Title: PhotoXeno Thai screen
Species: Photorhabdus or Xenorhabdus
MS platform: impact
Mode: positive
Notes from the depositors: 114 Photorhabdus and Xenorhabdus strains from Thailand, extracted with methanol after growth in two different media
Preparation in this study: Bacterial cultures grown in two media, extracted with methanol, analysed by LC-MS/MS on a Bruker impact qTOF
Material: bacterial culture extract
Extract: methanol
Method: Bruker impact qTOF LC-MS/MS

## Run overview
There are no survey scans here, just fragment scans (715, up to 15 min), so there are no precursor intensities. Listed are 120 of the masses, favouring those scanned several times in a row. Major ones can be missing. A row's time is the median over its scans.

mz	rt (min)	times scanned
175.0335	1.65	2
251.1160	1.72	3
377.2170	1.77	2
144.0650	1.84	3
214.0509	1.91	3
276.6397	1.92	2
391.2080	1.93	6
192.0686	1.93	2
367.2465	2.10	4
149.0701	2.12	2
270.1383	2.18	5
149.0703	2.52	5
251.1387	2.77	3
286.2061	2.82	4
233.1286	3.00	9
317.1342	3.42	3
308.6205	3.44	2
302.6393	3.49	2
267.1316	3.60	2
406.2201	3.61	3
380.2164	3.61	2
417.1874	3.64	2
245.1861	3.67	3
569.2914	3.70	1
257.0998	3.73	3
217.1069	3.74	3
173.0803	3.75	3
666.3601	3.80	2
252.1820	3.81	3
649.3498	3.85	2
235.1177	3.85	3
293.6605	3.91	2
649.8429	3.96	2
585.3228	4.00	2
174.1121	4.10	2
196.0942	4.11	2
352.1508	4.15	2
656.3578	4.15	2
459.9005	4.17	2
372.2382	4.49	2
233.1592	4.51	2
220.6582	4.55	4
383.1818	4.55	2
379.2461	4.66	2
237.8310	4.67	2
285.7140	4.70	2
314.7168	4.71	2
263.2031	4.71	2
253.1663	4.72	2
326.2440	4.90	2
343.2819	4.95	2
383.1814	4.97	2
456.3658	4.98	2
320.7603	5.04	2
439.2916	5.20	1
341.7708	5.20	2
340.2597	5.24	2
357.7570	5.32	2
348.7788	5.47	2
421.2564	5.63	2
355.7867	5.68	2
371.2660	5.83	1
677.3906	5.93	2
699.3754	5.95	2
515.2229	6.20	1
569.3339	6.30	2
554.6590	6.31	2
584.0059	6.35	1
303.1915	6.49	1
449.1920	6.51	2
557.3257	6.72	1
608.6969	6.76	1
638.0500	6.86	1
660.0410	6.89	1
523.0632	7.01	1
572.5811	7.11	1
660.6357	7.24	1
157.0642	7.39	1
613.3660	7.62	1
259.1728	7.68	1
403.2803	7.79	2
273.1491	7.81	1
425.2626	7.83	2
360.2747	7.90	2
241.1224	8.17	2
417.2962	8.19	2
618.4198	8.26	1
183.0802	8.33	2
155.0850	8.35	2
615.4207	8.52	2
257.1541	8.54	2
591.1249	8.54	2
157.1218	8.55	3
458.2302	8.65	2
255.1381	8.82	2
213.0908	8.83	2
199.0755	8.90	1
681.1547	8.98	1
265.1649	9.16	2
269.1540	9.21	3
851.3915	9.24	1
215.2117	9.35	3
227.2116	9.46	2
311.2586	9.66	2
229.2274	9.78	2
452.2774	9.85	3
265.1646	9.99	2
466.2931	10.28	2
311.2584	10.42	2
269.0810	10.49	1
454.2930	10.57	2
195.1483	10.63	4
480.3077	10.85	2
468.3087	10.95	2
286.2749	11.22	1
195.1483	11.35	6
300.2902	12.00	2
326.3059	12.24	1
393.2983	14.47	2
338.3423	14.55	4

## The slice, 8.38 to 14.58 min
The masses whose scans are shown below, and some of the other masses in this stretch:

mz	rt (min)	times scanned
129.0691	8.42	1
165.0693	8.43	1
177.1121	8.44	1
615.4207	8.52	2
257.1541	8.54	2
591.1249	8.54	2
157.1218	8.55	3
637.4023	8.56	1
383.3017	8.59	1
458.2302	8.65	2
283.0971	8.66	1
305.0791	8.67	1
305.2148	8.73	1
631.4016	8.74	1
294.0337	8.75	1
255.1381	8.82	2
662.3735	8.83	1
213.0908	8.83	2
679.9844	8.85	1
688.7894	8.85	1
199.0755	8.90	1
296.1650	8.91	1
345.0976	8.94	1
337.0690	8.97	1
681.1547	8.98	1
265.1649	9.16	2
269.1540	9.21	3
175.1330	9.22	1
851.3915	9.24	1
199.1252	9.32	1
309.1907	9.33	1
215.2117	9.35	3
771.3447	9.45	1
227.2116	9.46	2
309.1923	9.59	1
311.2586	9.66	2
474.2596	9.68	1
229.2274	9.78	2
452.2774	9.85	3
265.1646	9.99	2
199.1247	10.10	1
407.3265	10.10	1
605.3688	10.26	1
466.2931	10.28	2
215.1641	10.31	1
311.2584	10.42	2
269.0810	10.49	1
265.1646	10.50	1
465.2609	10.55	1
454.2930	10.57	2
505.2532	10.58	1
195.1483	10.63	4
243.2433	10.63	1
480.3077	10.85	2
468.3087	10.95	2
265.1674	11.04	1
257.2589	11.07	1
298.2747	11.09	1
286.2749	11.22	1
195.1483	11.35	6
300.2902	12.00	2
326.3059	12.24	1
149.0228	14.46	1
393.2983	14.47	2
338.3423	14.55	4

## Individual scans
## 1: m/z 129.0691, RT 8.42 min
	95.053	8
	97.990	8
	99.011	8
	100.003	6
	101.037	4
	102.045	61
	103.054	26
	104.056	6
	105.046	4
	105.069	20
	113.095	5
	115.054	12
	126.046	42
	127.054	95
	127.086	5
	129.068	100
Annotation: Composition C10H9+; not identified further.

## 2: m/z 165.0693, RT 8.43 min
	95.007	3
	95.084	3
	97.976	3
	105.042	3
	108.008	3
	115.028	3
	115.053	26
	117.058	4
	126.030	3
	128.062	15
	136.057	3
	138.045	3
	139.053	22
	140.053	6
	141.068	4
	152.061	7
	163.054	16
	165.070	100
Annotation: Ion formula probably C13H9+.

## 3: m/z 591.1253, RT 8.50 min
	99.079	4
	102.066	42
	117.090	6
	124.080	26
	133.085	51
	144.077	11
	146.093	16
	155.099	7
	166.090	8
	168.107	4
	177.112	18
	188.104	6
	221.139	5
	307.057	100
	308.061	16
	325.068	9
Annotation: Composition C32H24NaO10+; not identified further.
Fragment ions:
99.079 = C6H11O+

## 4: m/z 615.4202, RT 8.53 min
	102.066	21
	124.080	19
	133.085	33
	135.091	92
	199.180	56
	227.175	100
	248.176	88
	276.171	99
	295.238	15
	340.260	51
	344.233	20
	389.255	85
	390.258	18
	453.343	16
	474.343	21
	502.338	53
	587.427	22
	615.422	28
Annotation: [M+H]+ of C33H54N6O5; probably GameXPeptide F, CC(C)CC1NC(=O)C(Cc2ccc(N)cc2)NC(=O)C(CC(C)C)NC(=O)C(CC(C)C)NC(=O)C(CC(C)C)NC1=O or a near isomer. Class: Carboxylic acids and derivatives.
Fragment ions:
615.422 = C33H55N6O5+ precursor
587.427 = C32H55N6O4+ (loss of CO)
389.255 = C21H33N4O3+
344.233 = C20H30N3O2+
248.176 = C14H22N3O+
199.180 = C11H23N2O+
135.091 = C8H11N2+
102.066 = C3H8N3O+

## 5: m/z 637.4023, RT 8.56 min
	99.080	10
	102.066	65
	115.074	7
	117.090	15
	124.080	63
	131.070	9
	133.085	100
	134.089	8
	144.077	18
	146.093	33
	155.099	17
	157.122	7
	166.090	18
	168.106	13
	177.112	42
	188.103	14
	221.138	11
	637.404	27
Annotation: Comes out with scan 4, and together they fit one molecule, C33H54N6O5, as [M+H]+ there and [M+Na]+ here. Tentatively GameXPeptide F, CC(C)CC1NC(=O)C(Cc2ccc(N)cc2)NC(=O)C(CC(C)C)NC(=O)C(CC(C)C)NC(=O)C(CC(C)C)NC1=O or a related isomer (C33H54N6O5, [M+Na]+). Class: Carboxylic acids and derivatives. Another ion of the same compound would help confirm this.
Fragment ions:
637.404 = C33H54N6NaO5+ precursor
157.122 = C9H17O2+
131.070 = C6H11O3+
117.090 = C6H13O2+
115.074 = C6H11O2+
102.066 = C3H8N3O+
99.080 = C6H11O+

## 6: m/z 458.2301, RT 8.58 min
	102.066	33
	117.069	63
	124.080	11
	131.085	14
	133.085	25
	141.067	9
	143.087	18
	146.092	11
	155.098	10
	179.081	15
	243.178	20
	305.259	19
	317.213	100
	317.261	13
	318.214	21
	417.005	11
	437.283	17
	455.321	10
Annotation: Ion formula probably C22H37NO7P+. This scan alone may not settle the call.
Fragment ions:
179.081 = C7H16O3P+
141.067 = C4H14O3P+
133.085 = C6H13O3+
131.085 = C10H11+
117.069 = C9H9+

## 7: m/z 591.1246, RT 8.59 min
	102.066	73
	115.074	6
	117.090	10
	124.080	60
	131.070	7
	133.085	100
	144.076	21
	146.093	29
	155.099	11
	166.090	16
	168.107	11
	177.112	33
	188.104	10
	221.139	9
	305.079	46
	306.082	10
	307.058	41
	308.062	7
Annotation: Composition C32H24NaO10+; not identified further.

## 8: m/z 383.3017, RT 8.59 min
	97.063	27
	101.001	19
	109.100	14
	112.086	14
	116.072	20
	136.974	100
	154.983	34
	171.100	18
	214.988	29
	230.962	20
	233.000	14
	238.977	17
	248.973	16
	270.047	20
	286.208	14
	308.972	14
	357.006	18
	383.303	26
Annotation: Ion formula probably C20H39N4O3+. This scan alone may not settle the call. Some main peaks are unassigned, so the spectrum may be mixed.

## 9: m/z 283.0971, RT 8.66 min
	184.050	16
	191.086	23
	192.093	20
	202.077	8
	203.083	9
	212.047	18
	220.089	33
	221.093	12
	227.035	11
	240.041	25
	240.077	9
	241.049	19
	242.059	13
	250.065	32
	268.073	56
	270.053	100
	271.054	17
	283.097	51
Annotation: Ion formula probably C17H15O4+.
Fragment ions:
283.097 = C17H15O4+ precursor
241.049 = C14H9O4+ (loss of C3H6)
203.083 = C16H11+ (loss of CH4O4)
191.086 = C15H11+ (loss of C2H4O4)

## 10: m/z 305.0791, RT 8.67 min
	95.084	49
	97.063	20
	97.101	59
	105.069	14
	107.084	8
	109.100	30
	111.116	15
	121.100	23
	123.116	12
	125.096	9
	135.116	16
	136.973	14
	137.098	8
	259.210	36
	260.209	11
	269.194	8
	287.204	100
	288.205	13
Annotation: Fragments with one fitting formula: 111.116 C8H15+, 97.101 C7H13+.

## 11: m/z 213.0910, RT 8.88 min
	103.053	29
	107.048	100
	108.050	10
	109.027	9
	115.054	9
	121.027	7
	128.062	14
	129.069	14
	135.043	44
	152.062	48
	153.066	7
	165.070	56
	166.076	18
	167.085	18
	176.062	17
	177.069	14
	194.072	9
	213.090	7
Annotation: Composition C14H13O2+; not identified further.
Fragment ions:
213.090 = C14H13O2+ precursor
177.069 = C14H9+ (loss of 2 H2O)
167.085 = C13H11+ (loss of CH2O2)
165.070 = C13H9+ (loss of CH4O2)
135.043 = C8H7O2+ (loss of C6H6)
129.069 = C10H9+ (loss of C4H4O2)
121.027 = C7H5O2+ (loss of C7H8)
115.054 = C9H7+ (loss of C5H6O2)
109.027 = C6H5O2+
107.048 = C7H7O+
103.053 = C8H7+

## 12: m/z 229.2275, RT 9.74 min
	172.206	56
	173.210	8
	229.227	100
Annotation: C13H29N2O+; most likely C13H28N2O as [M+H]+. No structure assigned.
Fragment ions:
229.227 = C13H29N2O+ precursor
172.206 = C11H26N+ (loss of C2H3NO)
Structure candidates for C13H28N2O [M+H]+, most likely first:
2-amino-N-undecylacetamide, CCCCCCCCCCCNC(=O)CN (49%)
none of these (51%)

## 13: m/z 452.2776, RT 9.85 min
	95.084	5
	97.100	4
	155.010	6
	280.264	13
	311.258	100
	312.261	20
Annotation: [M+H]+ of LPE 16:1, C21H42NO7P.
Fragment ions:
311.258 = C19H35O3+
280.264 = C18H34NO+
97.100 = C7H13+
95.084 = C7H11+

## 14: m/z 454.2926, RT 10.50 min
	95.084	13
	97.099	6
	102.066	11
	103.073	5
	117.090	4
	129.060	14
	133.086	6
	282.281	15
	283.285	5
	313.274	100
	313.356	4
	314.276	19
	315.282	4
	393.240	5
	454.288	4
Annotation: Probably LPE 16:0, C21H44NO7P, as [M+H]+.
Fragment ions:
454.288 = C21H45NO7P+ precursor
393.240 = C19H38O6P+ (loss of C2H7NO)
313.274 = C19H37O3+
282.281 = C18H36NO+
133.086 = C6H13O3+
117.090 = C6H13O2+
103.073 = C5H11O2+
97.099 = C7H13+
95.084 = C7H11+

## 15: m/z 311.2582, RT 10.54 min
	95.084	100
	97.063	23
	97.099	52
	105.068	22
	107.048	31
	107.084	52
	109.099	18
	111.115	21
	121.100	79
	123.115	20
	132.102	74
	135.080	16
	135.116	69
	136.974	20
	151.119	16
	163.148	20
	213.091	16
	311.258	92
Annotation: Ion formula probably C19H35O3+.
Fragment ions:
311.258 = C19H35O3+ precursor
163.148 = C12H19+
135.116 = C10H15+
135.080 = C9H11O+
123.115 = C9H15+
121.100 = C9H13+
111.115 = C8H15+
109.099 = C8H13+
107.084 = C8H11+
107.048 = C7H7O+
105.068 = C8H9+
97.099 = C7H13+
97.063 = C6H9O+
95.084 = C7H11+

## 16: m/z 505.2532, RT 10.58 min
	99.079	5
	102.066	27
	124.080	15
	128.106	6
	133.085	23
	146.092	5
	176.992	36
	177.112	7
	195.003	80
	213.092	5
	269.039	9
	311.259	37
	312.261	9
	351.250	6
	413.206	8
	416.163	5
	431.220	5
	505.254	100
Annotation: C22H43NaO9P+; most likely C22H43O9P as [M+Na]+. No structure assigned. Class: Glycerophospholipids.
Fragment ions:
505.254 = C22H43NaO9P+ precursor
311.259 = C19H35O3+
213.092 = C14H13O2+
177.112 = C8H17O4+
133.085 = C6H13O3+
99.079 = C6H11O+

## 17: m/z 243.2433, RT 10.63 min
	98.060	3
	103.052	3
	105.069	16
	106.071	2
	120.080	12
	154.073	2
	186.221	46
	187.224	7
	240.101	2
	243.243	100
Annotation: Ranked ion formulas (unconfirmed): C14H31N2O+ 0.22.

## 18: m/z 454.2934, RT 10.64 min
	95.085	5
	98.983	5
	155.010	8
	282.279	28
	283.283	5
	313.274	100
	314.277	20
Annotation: Level 3: C21H44NO7P | [M+H]+ | LPE 16:0 or isomer. (lysophosphatidylethanolamine).
Fragment ions:
313.274 = C19H37O3+
282.279 = C18H36NO+
95.085 = C7H11+

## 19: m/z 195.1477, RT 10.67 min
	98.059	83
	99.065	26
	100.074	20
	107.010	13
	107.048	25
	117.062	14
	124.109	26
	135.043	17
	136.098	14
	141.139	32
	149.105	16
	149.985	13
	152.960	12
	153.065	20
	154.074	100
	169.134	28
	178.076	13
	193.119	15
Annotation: Precursor loses C2H6O to 149.105. Fragments with one fitting formula: 141.139 C8H17N2+.

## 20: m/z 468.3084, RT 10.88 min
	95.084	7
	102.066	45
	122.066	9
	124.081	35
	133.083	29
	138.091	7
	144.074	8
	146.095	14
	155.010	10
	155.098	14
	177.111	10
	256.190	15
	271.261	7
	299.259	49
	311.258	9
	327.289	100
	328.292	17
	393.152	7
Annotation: Composition C22H47NO7P+; not identified further. Class: Glycerophospholipids. This scan alone may not settle the call.
Fragment ions:
327.289 = C20H39O3+
311.258 = C19H35O3+
271.261 = C17H35O2+
256.190 = C14H26NO3+
177.111 = C8H17O4+
146.095 = C10H12N+
138.091 = C8H12NO+
133.083 = C6H13O3+
95.084 = C7H11+

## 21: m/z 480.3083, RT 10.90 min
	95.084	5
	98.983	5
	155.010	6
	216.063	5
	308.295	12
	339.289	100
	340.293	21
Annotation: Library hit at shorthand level: LPE 18:1 | C23H46NO7P | [M+H]+. Class: lysophosphatidylethanolamine.
Fragment ions:
339.289 = C21H39O3+
308.295 = C20H38NO+
155.010 = C3H8O5P+
98.983 = H4O4P+
95.084 = C7H11+

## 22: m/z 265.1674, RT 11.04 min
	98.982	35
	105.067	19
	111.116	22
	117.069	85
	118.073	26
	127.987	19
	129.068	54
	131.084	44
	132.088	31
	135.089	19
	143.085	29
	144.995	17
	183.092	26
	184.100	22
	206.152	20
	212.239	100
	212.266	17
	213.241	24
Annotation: Fragments with one fitting formula: 111.116 C8H15+.

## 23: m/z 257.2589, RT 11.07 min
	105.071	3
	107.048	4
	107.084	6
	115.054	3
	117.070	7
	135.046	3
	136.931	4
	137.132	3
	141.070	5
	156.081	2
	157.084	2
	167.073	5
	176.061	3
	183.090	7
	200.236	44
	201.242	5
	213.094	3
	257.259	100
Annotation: C15H33N2O+; most likely C15H32N2O as [M+H]+. No structure assigned. This scan alone may not settle the call.
Fragment ions:
257.259 = C15H33N2O+ precursor
200.236 = C13H30N+ (loss of C2H3NO)
137.132 = C10H17+
107.084 = C8H11+
105.071 = C8H9+

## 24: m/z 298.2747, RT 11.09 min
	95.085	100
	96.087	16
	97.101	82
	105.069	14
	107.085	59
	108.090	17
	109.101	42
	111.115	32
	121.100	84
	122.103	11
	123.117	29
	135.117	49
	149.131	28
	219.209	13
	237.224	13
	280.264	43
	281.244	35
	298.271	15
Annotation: Ion formula probably C18H36NO2+.
Fragment ions:
298.271 = C18H36NO2+ precursor
281.244 = C18H33O2+ (loss of NH3)
280.264 = C18H34NO+ (loss of H2O)
219.209 = C16H27+
149.131 = C11H17+
135.117 = C10H15+
123.117 = C9H15+
121.100 = C9H13+
111.115 = C8H15+
109.101 = C8H13+
107.085 = C8H11+
105.069 = C8H9+
97.101 = C7H13+
95.085 = C7H11+

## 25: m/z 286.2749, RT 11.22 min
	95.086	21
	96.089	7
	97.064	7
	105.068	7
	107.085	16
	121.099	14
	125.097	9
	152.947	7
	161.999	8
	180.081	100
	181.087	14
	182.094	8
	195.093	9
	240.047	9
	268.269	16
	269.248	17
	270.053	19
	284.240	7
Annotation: Ion formula probably C17H36NO2+. This scan alone may not settle the call. Some main peaks are unassigned, so the spectrum may be mixed.

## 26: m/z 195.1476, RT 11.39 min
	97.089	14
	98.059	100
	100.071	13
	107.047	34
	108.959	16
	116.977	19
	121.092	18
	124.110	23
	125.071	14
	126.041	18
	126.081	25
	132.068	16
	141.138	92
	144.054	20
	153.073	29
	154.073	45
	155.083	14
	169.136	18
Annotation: Ion formula probably C11H19N2O+.

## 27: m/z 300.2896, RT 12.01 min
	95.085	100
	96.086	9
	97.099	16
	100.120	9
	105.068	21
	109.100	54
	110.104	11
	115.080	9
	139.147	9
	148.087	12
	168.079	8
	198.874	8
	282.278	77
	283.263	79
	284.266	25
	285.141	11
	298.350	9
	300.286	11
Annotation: Tentatively Palmitoylethanolamide, CCCCCCCCCCCCCCCC(=O)NCCO or a related isomer (C18H37NO2, [M+H]+). Class: Organonitrogen compounds.
Fragment ions:
300.286 = C18H38NO2+ precursor
283.263 = C18H35O2+ (loss of NH3)
282.278 = C18H36NO+ (loss of H2O)
139.147 = C10H19+
109.100 = C8H13+
105.068 = C8H9+
97.099 = C7H13+
95.085 = C7H11+

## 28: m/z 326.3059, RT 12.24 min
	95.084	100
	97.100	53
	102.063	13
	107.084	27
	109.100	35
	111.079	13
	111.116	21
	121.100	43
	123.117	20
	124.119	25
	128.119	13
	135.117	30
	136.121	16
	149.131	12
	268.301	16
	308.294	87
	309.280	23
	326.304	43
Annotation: Ion formula probably C20H40NO2+.
Fragment ions:
326.304 = C20H40NO2+ precursor
309.280 = C20H37O2+ (loss of NH3)
308.294 = C20H38NO+ (loss of H2O)
268.301 = C18H38N+ (loss of C2H2O2)
149.131 = C11H17+
135.117 = C10H15+
123.117 = C9H15+
121.100 = C9H13+
111.116 = C8H15+
111.079 = C7H11O+
109.100 = C8H13+
107.084 = C8H11+
97.100 = C7H13+
95.084 = C7H11+

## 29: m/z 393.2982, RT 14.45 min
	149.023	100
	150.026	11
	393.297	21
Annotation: C22H42NaO4+; most likely C22H42O4 as [M+Na]+. No structure assigned.

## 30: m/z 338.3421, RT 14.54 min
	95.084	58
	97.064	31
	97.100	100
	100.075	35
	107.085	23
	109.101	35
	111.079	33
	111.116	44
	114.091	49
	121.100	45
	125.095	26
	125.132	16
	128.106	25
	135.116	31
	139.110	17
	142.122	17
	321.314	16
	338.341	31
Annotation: A weak lead: FA 22:1 amide, C22H43NO, [M+H]+.
Fragment ions:
338.341 = C22H44NO+ precursor
321.314 = C22H41O+ (loss of NH3)
142.122 = C8H16NO+
139.110 = C9H15O+
135.116 = C10H15+
128.106 = C7H14NO+
125.132 = C9H17+
125.095 = C8H13O+
121.100 = C9H13+
114.091 = C6H12NO+
111.116 = C8H15+
111.079 = C7H11O+
109.101 = C8H13+
107.085 = C8H11+
100.075 = C5H10NO+
97.100 = C7H13+
97.064 = C6H9O+
95.084 = C7H11+

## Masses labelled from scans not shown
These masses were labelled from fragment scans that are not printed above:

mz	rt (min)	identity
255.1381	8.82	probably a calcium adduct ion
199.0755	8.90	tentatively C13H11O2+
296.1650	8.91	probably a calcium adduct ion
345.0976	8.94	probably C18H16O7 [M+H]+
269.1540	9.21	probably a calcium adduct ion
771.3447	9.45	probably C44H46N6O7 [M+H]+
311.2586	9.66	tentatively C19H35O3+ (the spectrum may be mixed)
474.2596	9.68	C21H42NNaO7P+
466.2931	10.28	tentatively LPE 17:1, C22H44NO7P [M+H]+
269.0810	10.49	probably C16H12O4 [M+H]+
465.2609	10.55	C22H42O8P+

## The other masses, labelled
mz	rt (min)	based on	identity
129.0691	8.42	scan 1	probably C10H9+
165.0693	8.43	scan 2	tentatively C13H9+
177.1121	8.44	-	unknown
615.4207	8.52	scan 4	likely GameXPeptide F or an isomer, C33H54N6O5 [M+H]+
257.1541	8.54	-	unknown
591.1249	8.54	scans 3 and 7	C32H24NaO10+
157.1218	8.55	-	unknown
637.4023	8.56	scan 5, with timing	probably [M+Na]+ of the molecule that gives 615.4207 (likely GameXPeptide F or an isomer)
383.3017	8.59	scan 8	tentatively C20H39N4O3+ (the spectrum may be mixed)
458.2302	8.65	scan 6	tentatively C22H37NO7P+
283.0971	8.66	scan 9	tentatively C17H15O4+
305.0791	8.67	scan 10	unknown
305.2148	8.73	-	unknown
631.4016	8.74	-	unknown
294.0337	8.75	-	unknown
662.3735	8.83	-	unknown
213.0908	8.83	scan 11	C14H13O2+
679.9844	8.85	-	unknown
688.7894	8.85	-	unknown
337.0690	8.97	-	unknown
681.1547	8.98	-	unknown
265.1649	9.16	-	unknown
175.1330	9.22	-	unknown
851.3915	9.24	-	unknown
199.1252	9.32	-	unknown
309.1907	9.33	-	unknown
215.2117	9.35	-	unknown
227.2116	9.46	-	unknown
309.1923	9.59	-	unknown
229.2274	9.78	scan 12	probably C13H28N2O [M+H]+
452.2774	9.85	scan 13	LPE 16:1, C21H42NO7P [M+H]+
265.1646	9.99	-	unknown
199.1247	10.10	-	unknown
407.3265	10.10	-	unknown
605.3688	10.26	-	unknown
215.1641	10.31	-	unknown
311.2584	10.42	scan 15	tentatively C19H35O3+
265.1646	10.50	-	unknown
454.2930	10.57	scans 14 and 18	likely LPE 16:0, C21H44NO7P [M+H]+
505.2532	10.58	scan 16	probably C22H43O9P [M+Na]+
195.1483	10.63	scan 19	unknown
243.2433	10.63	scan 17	unknown
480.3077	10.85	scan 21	putatively LPE 18:1, C23H46NO7P [M+H]+
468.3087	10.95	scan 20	probably C22H47NO7P+
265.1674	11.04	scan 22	unknown
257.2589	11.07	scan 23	probably C15H32N2O [M+H]+
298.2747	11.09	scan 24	tentatively C18H36NO2+
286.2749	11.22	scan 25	tentatively C17H36NO2+ (the spectrum may be mixed)
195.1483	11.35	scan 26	tentatively C11H19N2O+
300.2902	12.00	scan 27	tentatively Palmitoylethanolamide or an isomer, C18H37NO2 [M+H]+
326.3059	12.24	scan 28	tentatively C20H40NO2+
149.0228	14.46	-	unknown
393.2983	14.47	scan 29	probably C22H42O4 [M+Na]+
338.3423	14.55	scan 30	tentatively FA 22:1 amide, C22H43NO [M+H]+, usually a lab contaminant

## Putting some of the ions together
- At 8.52 min, 2 masses probably come from one molecule, likely GameXPeptide F or an isomer (C33H54N6O5): 615.4207 [M+H]+ and 637.4023 [M+Na]+.